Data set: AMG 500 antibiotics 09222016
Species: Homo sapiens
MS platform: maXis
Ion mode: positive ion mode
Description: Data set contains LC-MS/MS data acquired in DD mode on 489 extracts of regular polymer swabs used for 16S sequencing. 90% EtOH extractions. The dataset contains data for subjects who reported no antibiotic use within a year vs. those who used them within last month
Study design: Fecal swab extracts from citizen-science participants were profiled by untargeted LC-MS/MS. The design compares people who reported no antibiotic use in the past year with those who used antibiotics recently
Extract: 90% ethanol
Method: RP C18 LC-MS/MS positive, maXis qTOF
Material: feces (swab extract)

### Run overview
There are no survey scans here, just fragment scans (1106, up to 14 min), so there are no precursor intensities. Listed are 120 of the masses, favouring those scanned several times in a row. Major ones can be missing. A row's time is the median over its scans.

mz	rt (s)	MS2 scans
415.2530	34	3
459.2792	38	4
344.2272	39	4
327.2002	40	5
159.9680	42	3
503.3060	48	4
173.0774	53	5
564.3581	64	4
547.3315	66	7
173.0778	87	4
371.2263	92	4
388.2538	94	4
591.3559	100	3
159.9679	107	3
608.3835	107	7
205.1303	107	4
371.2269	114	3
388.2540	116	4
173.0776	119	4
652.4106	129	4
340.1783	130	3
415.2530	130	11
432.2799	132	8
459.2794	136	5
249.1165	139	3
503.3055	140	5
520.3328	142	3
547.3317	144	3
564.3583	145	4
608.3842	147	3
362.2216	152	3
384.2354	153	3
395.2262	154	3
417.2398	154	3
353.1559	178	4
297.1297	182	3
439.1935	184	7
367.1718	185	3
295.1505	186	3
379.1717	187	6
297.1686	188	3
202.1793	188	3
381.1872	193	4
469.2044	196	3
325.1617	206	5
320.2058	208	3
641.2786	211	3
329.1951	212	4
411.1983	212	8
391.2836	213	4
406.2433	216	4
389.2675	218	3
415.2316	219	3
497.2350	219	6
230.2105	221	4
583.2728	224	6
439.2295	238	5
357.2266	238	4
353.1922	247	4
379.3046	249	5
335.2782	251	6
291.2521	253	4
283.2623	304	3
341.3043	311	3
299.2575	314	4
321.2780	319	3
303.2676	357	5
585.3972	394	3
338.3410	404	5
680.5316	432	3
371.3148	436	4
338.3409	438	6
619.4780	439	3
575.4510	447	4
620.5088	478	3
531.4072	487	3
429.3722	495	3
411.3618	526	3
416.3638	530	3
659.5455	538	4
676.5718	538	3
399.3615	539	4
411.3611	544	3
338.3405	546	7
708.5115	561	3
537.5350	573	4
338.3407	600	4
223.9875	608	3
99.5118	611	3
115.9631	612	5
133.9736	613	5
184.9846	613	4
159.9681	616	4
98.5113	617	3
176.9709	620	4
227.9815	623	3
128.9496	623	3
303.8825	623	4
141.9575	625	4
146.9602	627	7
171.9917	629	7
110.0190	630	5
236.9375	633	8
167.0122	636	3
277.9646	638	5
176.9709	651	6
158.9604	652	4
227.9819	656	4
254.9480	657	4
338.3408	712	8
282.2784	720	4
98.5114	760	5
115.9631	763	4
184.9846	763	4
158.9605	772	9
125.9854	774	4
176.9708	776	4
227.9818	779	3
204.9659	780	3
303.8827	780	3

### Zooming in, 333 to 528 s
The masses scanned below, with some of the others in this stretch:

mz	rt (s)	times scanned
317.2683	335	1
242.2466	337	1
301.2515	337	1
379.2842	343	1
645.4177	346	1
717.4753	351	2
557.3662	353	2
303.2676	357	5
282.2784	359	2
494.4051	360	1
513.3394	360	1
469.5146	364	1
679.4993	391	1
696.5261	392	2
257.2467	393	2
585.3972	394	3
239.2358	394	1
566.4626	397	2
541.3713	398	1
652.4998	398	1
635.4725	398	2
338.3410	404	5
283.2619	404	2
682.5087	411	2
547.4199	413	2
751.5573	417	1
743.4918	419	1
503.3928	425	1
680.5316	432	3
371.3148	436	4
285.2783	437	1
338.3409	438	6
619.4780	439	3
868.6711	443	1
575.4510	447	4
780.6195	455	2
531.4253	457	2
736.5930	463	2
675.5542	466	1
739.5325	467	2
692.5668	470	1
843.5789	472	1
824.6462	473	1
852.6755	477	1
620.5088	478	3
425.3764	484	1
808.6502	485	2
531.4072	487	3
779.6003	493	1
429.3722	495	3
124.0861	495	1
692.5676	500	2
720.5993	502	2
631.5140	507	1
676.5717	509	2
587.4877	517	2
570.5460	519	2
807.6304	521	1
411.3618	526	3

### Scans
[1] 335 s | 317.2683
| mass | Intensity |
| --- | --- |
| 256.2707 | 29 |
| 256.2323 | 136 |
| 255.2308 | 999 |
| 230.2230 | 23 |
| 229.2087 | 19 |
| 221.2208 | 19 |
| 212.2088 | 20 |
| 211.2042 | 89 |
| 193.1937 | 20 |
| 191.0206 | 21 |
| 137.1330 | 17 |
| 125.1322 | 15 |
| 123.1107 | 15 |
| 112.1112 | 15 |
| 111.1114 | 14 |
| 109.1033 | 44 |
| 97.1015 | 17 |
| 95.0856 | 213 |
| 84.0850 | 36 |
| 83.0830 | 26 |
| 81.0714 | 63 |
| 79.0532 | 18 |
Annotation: Tentative composition C18H37O4+. This ion alone may not settle the call.
Annotated peaks: 95.0856: C7H11+; 211.2042: C14H27O+; 255.2308: C16H31O2+

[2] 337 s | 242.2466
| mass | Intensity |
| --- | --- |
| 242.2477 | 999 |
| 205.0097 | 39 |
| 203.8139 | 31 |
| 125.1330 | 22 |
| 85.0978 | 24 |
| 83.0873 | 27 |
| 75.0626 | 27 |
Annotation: Composition C15H32NO+; not identified further. This scan alone may not settle the call.

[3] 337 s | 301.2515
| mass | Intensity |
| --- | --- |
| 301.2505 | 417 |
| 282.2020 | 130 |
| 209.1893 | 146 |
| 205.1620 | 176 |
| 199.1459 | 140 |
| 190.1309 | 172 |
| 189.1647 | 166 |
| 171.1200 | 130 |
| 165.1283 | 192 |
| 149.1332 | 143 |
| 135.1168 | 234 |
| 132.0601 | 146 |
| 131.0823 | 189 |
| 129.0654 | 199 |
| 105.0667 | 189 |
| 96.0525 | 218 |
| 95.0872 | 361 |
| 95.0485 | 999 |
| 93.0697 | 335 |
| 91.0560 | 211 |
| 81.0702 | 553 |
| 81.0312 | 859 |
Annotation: Tentative composition C21H33O+.

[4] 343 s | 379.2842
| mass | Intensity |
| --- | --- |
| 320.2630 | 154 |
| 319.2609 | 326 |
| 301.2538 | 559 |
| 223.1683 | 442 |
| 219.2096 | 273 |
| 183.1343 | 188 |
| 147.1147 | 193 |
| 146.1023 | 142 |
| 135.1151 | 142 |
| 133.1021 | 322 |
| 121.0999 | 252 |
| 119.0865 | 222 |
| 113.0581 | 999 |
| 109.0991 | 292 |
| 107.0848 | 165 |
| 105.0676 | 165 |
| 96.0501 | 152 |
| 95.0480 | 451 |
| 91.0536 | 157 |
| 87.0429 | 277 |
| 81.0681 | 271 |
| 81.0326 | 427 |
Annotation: C23H39O4+; most likely C23H38O4 as [M+H]+. No structure assigned.
Candidates for C23H38O4 [M+H]+, with the chance of each: 0.51 Persenone A, CCCCCC=CCC=CCCCCCC=CC(=O)CC(O)COC(C)=O; 0.49 something else
Annotated peaks: 81.0326: C5H5O+; 81.0681: C6H9+; 87.0429: C4H7O2+; 91.0536: C7H7+; 95.0480: C6H7O+; 107.0848: C8H11+; 113.0581: C6H9O2+; 121.0999: C9H13+; 135.1151: C10H15+; 147.1147: C11H15+; 219.2096: C16H27+; 223.1683: C14H23O2+; 319.2609: C21H35O2+

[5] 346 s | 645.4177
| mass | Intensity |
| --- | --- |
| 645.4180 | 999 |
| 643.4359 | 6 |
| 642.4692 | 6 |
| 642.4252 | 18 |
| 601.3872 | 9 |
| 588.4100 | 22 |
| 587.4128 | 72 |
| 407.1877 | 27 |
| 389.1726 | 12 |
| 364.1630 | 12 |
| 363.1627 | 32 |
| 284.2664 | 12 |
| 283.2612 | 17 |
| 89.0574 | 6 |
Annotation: [M+Na]+ of C32H62O11; probably CCCCCCCCCCCCCCCC(=O)OCCOCCOCCOCCOCCOCCOCCOCC(=O)O or a near isomer. Likely class: Carboxylic acids and derivatives.
Annotated peaks: 283.2612: C18H35O2+; 363.1627: C16H27O9+; 389.1726: C16H30NaO9+; 587.4128: C32H59O9+; 645.4180: C32H62NaO11+ precursor

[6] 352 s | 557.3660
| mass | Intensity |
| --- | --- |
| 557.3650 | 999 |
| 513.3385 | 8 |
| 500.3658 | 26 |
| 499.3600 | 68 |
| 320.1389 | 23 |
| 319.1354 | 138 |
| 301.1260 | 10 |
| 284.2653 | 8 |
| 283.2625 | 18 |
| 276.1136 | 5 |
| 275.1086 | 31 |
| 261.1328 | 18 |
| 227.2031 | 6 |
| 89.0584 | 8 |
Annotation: [M+Na]+ of C28H54O9; probably CCCCCCCCCCCCCCCC(=O)OCCOCCOCCOCCOCCOCC(=O)O or a near isomer. Likely class: Carboxylic acids and derivatives.
Annotated peaks: 89.0584: C4H9O2+; 261.1328: C12H21O6+; 283.2625: C18H35O2+; 301.1260: C14H21O7+; 499.3600: C28H51O7+; 557.3650: C28H54NaO9+ precursor

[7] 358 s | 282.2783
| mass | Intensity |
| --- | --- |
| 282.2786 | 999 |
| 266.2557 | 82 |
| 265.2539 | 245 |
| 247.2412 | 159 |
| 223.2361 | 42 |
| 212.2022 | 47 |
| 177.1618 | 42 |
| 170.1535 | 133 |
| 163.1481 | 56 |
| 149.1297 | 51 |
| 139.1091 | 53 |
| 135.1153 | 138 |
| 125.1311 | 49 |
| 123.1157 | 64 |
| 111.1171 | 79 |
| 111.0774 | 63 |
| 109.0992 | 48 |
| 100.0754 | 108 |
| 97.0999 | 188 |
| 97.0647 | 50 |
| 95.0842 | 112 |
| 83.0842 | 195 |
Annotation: Composition C18H36NO+; not identified further.
Annotated peaks: 83.0842: C6H11+; 95.0842: C7H11+; 97.0647: C6H9O+; 97.0999: C7H13+; 100.0754: C5H10NO+; 109.0992: C8H13+; 123.1157: C9H15+; 125.1311: C9H17+; 135.1153: C10H15+; 170.1535: C10H20NO+; 247.2412: C18H31+; 282.2786: C18H36NO+ precursor

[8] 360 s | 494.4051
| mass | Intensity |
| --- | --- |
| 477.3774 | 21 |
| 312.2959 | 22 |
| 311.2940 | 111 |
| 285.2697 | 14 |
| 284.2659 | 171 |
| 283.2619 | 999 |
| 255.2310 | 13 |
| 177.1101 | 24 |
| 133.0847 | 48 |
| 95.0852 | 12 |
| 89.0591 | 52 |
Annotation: Composition C26H56NO7+; not identified further. Some main peaks are unassigned, so the spectrum may be mixed.

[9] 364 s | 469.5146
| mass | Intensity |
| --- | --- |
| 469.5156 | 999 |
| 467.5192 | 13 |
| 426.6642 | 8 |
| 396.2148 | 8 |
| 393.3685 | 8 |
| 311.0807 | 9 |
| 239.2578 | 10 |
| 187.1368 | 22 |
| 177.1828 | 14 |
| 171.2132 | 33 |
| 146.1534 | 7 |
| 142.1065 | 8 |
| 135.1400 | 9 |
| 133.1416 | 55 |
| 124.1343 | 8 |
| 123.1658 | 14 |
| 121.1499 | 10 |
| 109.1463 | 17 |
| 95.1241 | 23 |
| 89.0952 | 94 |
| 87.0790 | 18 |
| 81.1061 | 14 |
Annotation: By mass alone: 146.1534 C8H20NO+, 142.1065 C5H12N5+, 89.0952 C5H13O+. No formula scored well. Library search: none.

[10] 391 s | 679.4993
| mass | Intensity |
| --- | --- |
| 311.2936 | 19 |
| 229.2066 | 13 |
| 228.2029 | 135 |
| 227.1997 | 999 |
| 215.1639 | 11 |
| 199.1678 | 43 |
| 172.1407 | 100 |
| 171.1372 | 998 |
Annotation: [M+H]+ of C36H70O11; probably CCCCCCCCCCCC(=O)OCCOCCOCCOCCOCCOCCOCCOCCOC(=O)CCCCCCC or a near isomer.
Annotated peaks: 171.1372: C10H19O2+; 199.1678: C12H23O2+; 227.1997: C14H27O2+

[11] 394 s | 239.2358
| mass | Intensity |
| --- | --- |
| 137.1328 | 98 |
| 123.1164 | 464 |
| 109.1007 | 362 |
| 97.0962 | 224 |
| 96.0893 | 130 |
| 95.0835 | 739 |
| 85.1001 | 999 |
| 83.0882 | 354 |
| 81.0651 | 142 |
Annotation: [M+H-H2O]+ of C16H32O2; a weak lead is Palmitic acid, CCCCCCCCCCCCCCCC(=O)O or something close to it. This scan alone may not settle the call.
Annotated peaks: 85.1001: C6H13+; 109.1007: C8H13+; 123.1164: C9H15+

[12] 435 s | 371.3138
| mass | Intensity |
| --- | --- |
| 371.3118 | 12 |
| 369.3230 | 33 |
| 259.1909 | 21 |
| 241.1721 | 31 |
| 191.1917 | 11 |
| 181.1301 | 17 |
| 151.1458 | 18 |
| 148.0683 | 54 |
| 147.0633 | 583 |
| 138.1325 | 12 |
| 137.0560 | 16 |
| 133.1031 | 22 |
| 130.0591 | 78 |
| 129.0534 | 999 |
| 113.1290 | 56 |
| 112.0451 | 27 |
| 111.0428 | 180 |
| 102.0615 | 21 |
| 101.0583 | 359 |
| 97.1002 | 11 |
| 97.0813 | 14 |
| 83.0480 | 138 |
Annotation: Likely Di(2-ethylhexyl) adipate, CCCCC(CC)COC(=O)CCCCC(=O)OCC(CC)CCCC (C22H42O4, [M+H]+). Likely class: Fatty Acyls.
Candidates for C22H42O4 [M+H]+, with the chance of each: 0.71 Di(2-ethylhexyl) adipate, CCCCC(CC)COC(=O)CCCCC(=O)OCC(CC)CCCC; 0.05 bis(2,2,4-trimethylpentyl) hexanedioate, CC(C)CC(C)(C)COC(=O)CCCCC(=O)OCC(C)(C)CC(C)C; 0.04 Dioctyl adipate, CCCCCCCCOC(=O)CCCCC(=O)OCCCCCCCC; 0.20 something else
Annotated peaks: 83.0480: C5H7O+; 101.0583: C5H9O2+; 111.0428: C6H7O2+; 129.0534: C6H9O3+; 147.0633: C6H11O4+; 371.3118: C22H43O4+ precursor

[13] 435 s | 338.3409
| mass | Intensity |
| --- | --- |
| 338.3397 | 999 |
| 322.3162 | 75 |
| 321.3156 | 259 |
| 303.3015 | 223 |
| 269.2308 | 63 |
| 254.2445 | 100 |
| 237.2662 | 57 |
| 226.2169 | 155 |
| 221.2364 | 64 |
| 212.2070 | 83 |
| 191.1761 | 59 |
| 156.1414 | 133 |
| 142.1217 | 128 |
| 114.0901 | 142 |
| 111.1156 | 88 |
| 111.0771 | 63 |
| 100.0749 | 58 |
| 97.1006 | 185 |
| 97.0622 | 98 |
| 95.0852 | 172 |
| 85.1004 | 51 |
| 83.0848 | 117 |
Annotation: Composition C22H44NO+; not identified further.

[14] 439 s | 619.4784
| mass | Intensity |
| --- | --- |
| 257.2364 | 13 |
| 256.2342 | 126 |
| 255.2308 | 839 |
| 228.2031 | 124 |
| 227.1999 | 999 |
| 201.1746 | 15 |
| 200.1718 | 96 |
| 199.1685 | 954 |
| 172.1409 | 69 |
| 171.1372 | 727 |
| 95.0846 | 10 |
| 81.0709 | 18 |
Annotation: Tentative composition C34H67O9+. This ion alone may not settle the call.
Annotated peaks: 171.1372: C10H19O2+; 199.1685: C12H23O2+; 227.1999: C14H27O2+; 255.2308: C16H31O2+

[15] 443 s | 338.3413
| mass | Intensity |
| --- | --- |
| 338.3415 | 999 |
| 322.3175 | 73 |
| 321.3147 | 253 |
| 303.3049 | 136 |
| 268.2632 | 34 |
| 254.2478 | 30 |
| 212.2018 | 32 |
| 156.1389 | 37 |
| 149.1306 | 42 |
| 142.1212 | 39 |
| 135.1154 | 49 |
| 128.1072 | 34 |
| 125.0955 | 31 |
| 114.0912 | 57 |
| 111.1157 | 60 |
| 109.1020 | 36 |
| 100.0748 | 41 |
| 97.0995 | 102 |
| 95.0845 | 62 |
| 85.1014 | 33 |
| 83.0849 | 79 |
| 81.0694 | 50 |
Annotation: Composition C22H44NO+; not identified further.

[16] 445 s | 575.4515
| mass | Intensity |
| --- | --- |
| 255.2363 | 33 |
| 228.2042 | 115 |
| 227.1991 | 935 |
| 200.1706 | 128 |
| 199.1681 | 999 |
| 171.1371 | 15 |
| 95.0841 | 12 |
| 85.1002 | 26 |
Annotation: [M+H]+ of C32H62O8; probably CCCCCCCCCCCC(=O)OCCOCCOCCOCCOCCOC(=O)CCCCCCCCC or a near isomer. Likely class: Glycerolipids.
Annotated peaks: 199.1681: C12H23O2+; 227.1991: C14H27O2+

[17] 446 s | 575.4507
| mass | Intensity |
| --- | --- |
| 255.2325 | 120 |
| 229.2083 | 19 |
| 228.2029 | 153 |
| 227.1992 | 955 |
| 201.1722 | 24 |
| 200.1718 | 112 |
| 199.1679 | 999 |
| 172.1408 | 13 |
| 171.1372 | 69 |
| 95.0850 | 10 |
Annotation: [M+H]+ of C32H62O8; probably CCCCCCCCCCCC(=O)OCCOCCOCCOCCOCCOC(=O)CCCCCCCCC or a near isomer.
Annotated peaks: 171.1372: C10H19O2+; 199.1679: C12H23O2+; 227.1992: C14H27O2+

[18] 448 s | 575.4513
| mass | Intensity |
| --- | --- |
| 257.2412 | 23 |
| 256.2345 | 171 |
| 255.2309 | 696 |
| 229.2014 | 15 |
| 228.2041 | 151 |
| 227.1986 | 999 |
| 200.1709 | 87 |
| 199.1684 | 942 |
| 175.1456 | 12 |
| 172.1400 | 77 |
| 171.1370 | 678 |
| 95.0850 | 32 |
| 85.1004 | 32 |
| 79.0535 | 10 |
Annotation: Tentative composition C32H63O8+.
Candidates for C32H62O8 [M+H]+, with the chance of each: 0.16 CCCCCCCCCCCCCC(=O)OCCOCCOCCOCCOCCOC(=O)CCCCCCC (in silico); 0.84 something else
Annotated peaks: 171.1370: C10H19O2+; 199.1684: C12H23O2+; 227.1986: C14H27O2+; 255.2309: C16H31O2+

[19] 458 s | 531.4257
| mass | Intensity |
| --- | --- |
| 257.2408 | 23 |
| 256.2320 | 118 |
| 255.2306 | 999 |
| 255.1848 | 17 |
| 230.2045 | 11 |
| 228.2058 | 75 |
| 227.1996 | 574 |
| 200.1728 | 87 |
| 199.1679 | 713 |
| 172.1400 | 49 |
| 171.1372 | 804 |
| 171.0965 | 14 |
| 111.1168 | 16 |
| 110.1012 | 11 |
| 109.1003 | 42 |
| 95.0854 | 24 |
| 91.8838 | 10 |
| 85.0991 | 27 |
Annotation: Tentative composition C30H59O7+.
Candidates for C30H58O7 [M+H]+, with the chance of each: 0.48 CCCCCCCCCCCC(=O)OCCOCCOCCOCCOC(=O)CCCCCCCCC; 0.52 something else
Annotated peaks: 109.1003: C8H13+; 171.1372: C10H19O2+; 199.1679: C12H23O2+; 227.1996: C14H27O2+; 255.2306: C16H31O2+

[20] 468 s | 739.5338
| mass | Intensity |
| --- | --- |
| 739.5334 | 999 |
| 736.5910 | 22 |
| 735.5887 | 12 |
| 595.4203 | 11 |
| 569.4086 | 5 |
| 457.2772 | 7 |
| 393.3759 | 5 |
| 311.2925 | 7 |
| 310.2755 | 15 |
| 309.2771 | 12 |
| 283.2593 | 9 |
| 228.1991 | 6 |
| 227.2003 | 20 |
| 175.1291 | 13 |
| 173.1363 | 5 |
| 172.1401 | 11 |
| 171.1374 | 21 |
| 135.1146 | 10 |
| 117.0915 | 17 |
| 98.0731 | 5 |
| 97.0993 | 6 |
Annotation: By mass alone: 171.1374 C10H19O2+, 97.0993 C7H13+. No formula scored well. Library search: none.

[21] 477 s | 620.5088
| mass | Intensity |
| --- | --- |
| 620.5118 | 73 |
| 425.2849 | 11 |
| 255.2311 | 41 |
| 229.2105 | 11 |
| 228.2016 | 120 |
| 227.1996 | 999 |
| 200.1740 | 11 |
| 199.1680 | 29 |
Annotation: [M+NH4]+ of C34H66O8; a weak lead is CCCCCCCCCCCC(=O)OCCOCCOCCOCCOCCOC(=O)CCCCCCCCCCC or something close to it. Likely class: Fatty Acyls.
Annotated peaks: 227.1996: C14H27O2+; 255.2311: C16H31O2+; 620.5118: C34H70NO8+ precursor

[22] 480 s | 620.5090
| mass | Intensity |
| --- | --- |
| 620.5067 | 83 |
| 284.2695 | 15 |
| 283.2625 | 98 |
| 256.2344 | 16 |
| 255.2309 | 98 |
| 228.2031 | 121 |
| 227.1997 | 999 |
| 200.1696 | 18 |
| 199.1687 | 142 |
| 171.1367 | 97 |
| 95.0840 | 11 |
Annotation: [M+NH4]+ of C34H66O8; a weak lead is CCCCCCCCCCCCCCCC(=O)OCCOCCOCCOCCOCCOC(=O)CCCCCCC or something close to it. Likely class: Fatty Acyls.
Annotated peaks: 171.1367: C10H19O2+; 199.1687: C12H23O2+; 227.1997: C14H27O2+; 255.2309: C16H31O2+; 283.2625: C18H35O2+; 620.5067: C34H70NO8+ precursor

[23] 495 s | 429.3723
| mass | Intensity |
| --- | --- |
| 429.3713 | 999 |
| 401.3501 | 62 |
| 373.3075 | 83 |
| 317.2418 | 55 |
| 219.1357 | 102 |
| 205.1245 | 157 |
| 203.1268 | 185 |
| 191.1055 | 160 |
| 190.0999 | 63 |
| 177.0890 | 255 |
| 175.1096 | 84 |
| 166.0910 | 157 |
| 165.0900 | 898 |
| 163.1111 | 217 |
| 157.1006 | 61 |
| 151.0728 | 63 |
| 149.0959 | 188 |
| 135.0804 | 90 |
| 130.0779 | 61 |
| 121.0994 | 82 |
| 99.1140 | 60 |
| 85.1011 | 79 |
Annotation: C29H49O2+; most likely C29H48O2 as [M+H]+. No structure assigned. Likely class: Prenol lipids.
Annotated peaks: 85.1011: C6H13+; 121.0994: C9H13+; 135.0804: C9H11O+; 157.1006: C12H13+; 163.1111: C11H15O+; 165.0900: C10H13O2+; 175.1096: C12H15O+; 177.0890: C11H13O2+; 191.1055: C12H15O2+; 219.1357: C14H19O2+; 373.3075: C25H41O2+; 429.3713: C29H49O2+ precursor

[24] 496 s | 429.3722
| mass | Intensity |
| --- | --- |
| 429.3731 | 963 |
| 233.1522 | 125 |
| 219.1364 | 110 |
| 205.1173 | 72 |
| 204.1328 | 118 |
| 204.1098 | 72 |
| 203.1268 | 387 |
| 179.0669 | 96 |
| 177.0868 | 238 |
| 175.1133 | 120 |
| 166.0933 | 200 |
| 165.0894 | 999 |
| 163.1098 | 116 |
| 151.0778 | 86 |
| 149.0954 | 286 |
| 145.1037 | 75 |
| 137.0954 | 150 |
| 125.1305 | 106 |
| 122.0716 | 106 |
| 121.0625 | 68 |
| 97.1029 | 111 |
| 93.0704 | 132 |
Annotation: By mass alone: 149.0954 C10H13O+, 137.0954 C9H13O+, 125.1305 C9H17+. No formula scored well. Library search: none.

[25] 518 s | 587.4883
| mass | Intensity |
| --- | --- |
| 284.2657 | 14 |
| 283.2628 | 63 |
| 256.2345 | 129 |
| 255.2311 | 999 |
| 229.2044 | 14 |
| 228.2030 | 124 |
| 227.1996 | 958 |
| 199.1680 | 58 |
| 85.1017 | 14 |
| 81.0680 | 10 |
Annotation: Tentative composition C34H67O7+.
Annotated peaks: 199.1680: C12H23O2+; 227.1996: C14H27O2+; 255.2311: C16H31O2+

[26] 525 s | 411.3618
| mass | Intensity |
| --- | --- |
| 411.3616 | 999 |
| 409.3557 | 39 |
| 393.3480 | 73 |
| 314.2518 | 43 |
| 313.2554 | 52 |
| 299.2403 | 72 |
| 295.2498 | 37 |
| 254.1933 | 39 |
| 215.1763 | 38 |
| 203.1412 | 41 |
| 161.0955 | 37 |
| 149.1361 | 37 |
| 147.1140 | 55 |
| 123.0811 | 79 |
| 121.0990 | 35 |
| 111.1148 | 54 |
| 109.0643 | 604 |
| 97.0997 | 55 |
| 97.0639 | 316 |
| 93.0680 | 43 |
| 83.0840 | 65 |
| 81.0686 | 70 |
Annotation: [M+H]+ of C29H46O; best candidate, uncertain: CC=C(CCC(C)C1CCC2C3CC=C4CC(=O)CCC4(C)C3CCC12C)C(C)C. Likely class: Steroids and steroid derivatives.
Candidates for C29H46O [M+H]+, with the chance of each: 0.50 CC=C(CCC(C)C1CCC2C3CC=C4CC(=O)CCC4(C)C3CCC12C)C(C)C; 0.05 C=C(C)C(C)(C)CCC(C)C1CCC2C3CCC4=CC(=O)CCC4(C)C3CCC12C; 0.04 C=C(CCC(C)C1CCC2C3CCC4=CC(=O)CCC4(C)C3CCC12C)C(C)CC; 0.04 CC(=CC(C)C1CCC2C3CCC4=CC(=O)CCC4(C)C3CCC12C)C(C)C(C)C; 0.03 C=C(CCC(C)C1CCC2C3CCC4=CC(=O)CCC4(C)C3CCC12C)C(C)(C)C; 0.34 something else
Annotated peaks: 81.0686: C6H9+; 83.0840: C6H11+; 97.0639: C6H9O+; 97.0997: C7H13+; 109.0643: C7H9O+; 111.1148: C8H15+; 161.0955: C11H13O+; 203.1412: C14H19O+; 215.1763: C16H23+; 393.3480: C29H45+

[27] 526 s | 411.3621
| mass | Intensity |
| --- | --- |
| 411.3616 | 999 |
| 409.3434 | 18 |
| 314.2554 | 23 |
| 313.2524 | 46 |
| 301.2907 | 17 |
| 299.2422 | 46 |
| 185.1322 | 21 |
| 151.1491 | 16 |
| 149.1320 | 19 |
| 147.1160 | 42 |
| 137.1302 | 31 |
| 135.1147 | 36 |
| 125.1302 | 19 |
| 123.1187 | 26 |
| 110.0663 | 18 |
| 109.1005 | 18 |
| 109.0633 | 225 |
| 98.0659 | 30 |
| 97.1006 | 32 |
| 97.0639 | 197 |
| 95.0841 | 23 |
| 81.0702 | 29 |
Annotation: C29H47O+; most likely C29H46O as [M+H]+. No structure assigned. Likely class: Steroids and steroid derivatives.
Candidates for C29H46O [M+H]+, with the chance of each: 0.05 Stigmasta-4,22-dien-3-one, CCC(C=CC(C)C1CCC2C3CCC4=CC(=O)CCC4(C)C3CCC12C)C(C)C; 0.04 C=C(C)C(C)(C)CCC(C)C1CCC2C3CCC4=CC(=O)CCC4(C)C3CCC12C; 0.04 C=C(CCC(C)C1CCC2C3CCC4=CC(=O)CCC4(C)C3CCC12C)C(C)(C)C; 0.03 CCC(=CCC(C)C)C(C)C1CCC2C3CCC4=CC(=O)CCC4(C)C3CCC12C; 0.84 something else
Annotated peaks: 81.0702: C6H9+; 95.0841: C7H11+; 97.0639: C6H9O+; 97.1006: C7H13+; 109.0633: C7H9O+; 109.1005: C8H13+; 135.1147: C10H15+; 147.1160: C11H15+; 149.1320: C11H17+; 411.3616: C29H47O+ precursor

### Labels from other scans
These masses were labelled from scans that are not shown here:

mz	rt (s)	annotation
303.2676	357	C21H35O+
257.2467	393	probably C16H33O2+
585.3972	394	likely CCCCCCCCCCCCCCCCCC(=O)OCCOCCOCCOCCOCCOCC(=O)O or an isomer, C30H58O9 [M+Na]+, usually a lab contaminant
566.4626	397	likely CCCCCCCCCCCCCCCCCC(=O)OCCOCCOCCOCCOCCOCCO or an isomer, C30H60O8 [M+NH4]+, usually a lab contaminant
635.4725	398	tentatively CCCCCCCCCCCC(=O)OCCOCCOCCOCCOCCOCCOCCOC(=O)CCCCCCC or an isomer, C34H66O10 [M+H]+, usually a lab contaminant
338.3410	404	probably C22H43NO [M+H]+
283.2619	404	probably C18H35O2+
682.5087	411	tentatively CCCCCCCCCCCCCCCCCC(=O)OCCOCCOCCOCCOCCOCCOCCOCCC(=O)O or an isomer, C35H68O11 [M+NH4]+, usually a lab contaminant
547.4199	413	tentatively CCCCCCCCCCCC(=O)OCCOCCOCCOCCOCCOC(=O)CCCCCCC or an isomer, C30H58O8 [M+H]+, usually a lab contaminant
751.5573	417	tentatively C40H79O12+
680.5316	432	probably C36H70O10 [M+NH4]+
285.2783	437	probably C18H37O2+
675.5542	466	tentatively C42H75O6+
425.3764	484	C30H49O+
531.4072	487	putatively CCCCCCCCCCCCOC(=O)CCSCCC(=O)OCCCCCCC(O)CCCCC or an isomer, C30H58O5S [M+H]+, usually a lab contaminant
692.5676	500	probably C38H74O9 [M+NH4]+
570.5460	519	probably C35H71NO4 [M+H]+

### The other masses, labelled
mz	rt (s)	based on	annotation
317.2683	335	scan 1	tentatively C18H37O4+
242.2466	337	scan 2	probably C15H32NO+
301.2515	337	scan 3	tentatively C21H33O+
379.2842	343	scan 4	probably C23H38O4 [M+H]+
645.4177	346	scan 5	likely CCCCCCCCCCCCCCCC(=O)OCCOCCOCCOCCOCCOCCOCCOCC(=O)O or an isomer, C32H62O11 [M+Na]+, usually a lab contaminant
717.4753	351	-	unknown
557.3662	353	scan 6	likely CCCCCCCCCCCCCCCC(=O)OCCOCCOCCOCCOCCOCC(=O)O or an isomer, C28H54O9 [M+Na]+, usually a lab contaminant
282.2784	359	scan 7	C18H36NO+
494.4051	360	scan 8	probably C26H56NO7+ (the spectrum may be mixed)
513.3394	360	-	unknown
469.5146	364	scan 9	unknown
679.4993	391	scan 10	likely CCCCCCCCCCCC(=O)OCCOCCOCCOCCOCCOCCOCCOCCOC(=O)CCCCCCC or an isomer, C36H70O11 [M+H]+, usually a lab contaminant
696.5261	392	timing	probably [M+NH4]+ of the molecule that gives 679.4993 (C36H70O11), usually a lab contaminant
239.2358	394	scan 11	tentatively Palmitic acid or an isomer, C16H32O2 [M+H-H2O]+
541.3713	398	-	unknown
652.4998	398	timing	probably [M+NH4]+ of the molecule that gives 635.4725 (C34H66O10), usually a lab contaminant
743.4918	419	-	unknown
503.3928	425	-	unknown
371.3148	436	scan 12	likely Di(2-ethylhexyl) adipate, C22H42O4 [M+H]+, usually a lab contaminant
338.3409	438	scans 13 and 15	probably C22H44NO+
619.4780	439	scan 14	tentatively C34H67O9+
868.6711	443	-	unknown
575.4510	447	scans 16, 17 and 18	likely CCCCCCCCCCCC(=O)OCCOCCOCCOCCOCCOC(=O)CCCCCCCCC or an isomer, C32H62O8 [M+H]+, usually a lab contaminant
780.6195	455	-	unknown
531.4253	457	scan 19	tentatively C30H59O7+
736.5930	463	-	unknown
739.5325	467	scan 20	unknown
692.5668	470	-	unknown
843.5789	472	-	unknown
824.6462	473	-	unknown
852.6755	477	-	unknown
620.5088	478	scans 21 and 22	tentatively CCCCCCCCCCCC(=O)OCCOCCOCCOCCOCCOC(=O)CCCCCCCCCCC or an isomer, C34H66O8 [M+NH4]+, usually a lab contaminant
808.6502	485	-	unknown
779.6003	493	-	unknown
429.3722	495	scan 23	probably C29H48O2 [M+H]+
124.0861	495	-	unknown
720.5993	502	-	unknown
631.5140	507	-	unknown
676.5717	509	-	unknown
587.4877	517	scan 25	tentatively C34H67O7+
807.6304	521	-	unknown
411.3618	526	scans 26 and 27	tentatively CC=C(CCC(C)C1CCC2C3CC=C4CC(=O)CCC4(C)C3CCC12C)C(C)C, C29H46O [M+H]+

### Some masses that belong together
- At 391 s, 2 masses probably come from one molecule, likely CCCCCCCCCCCC(=O)OCCOCCOCCOCCOCCOCCOCCOCCOC(=O)CCCCCCC or an isomer (C36H70O11), usually a lab contaminant: 679.4993 [M+H]+ and 696.5261 [M+NH4]+.
- At 398 s, 2 masses probably come from one molecule, tentatively CCCCCCCCCCCC(=O)OCCOCCOCCOCCOCCOCCOCCOC(=O)CCCCCCC or an isomer (C34H66O10), usually a lab contaminant: 635.4725 [M+H]+ and 652.4998 [M+NH4]+.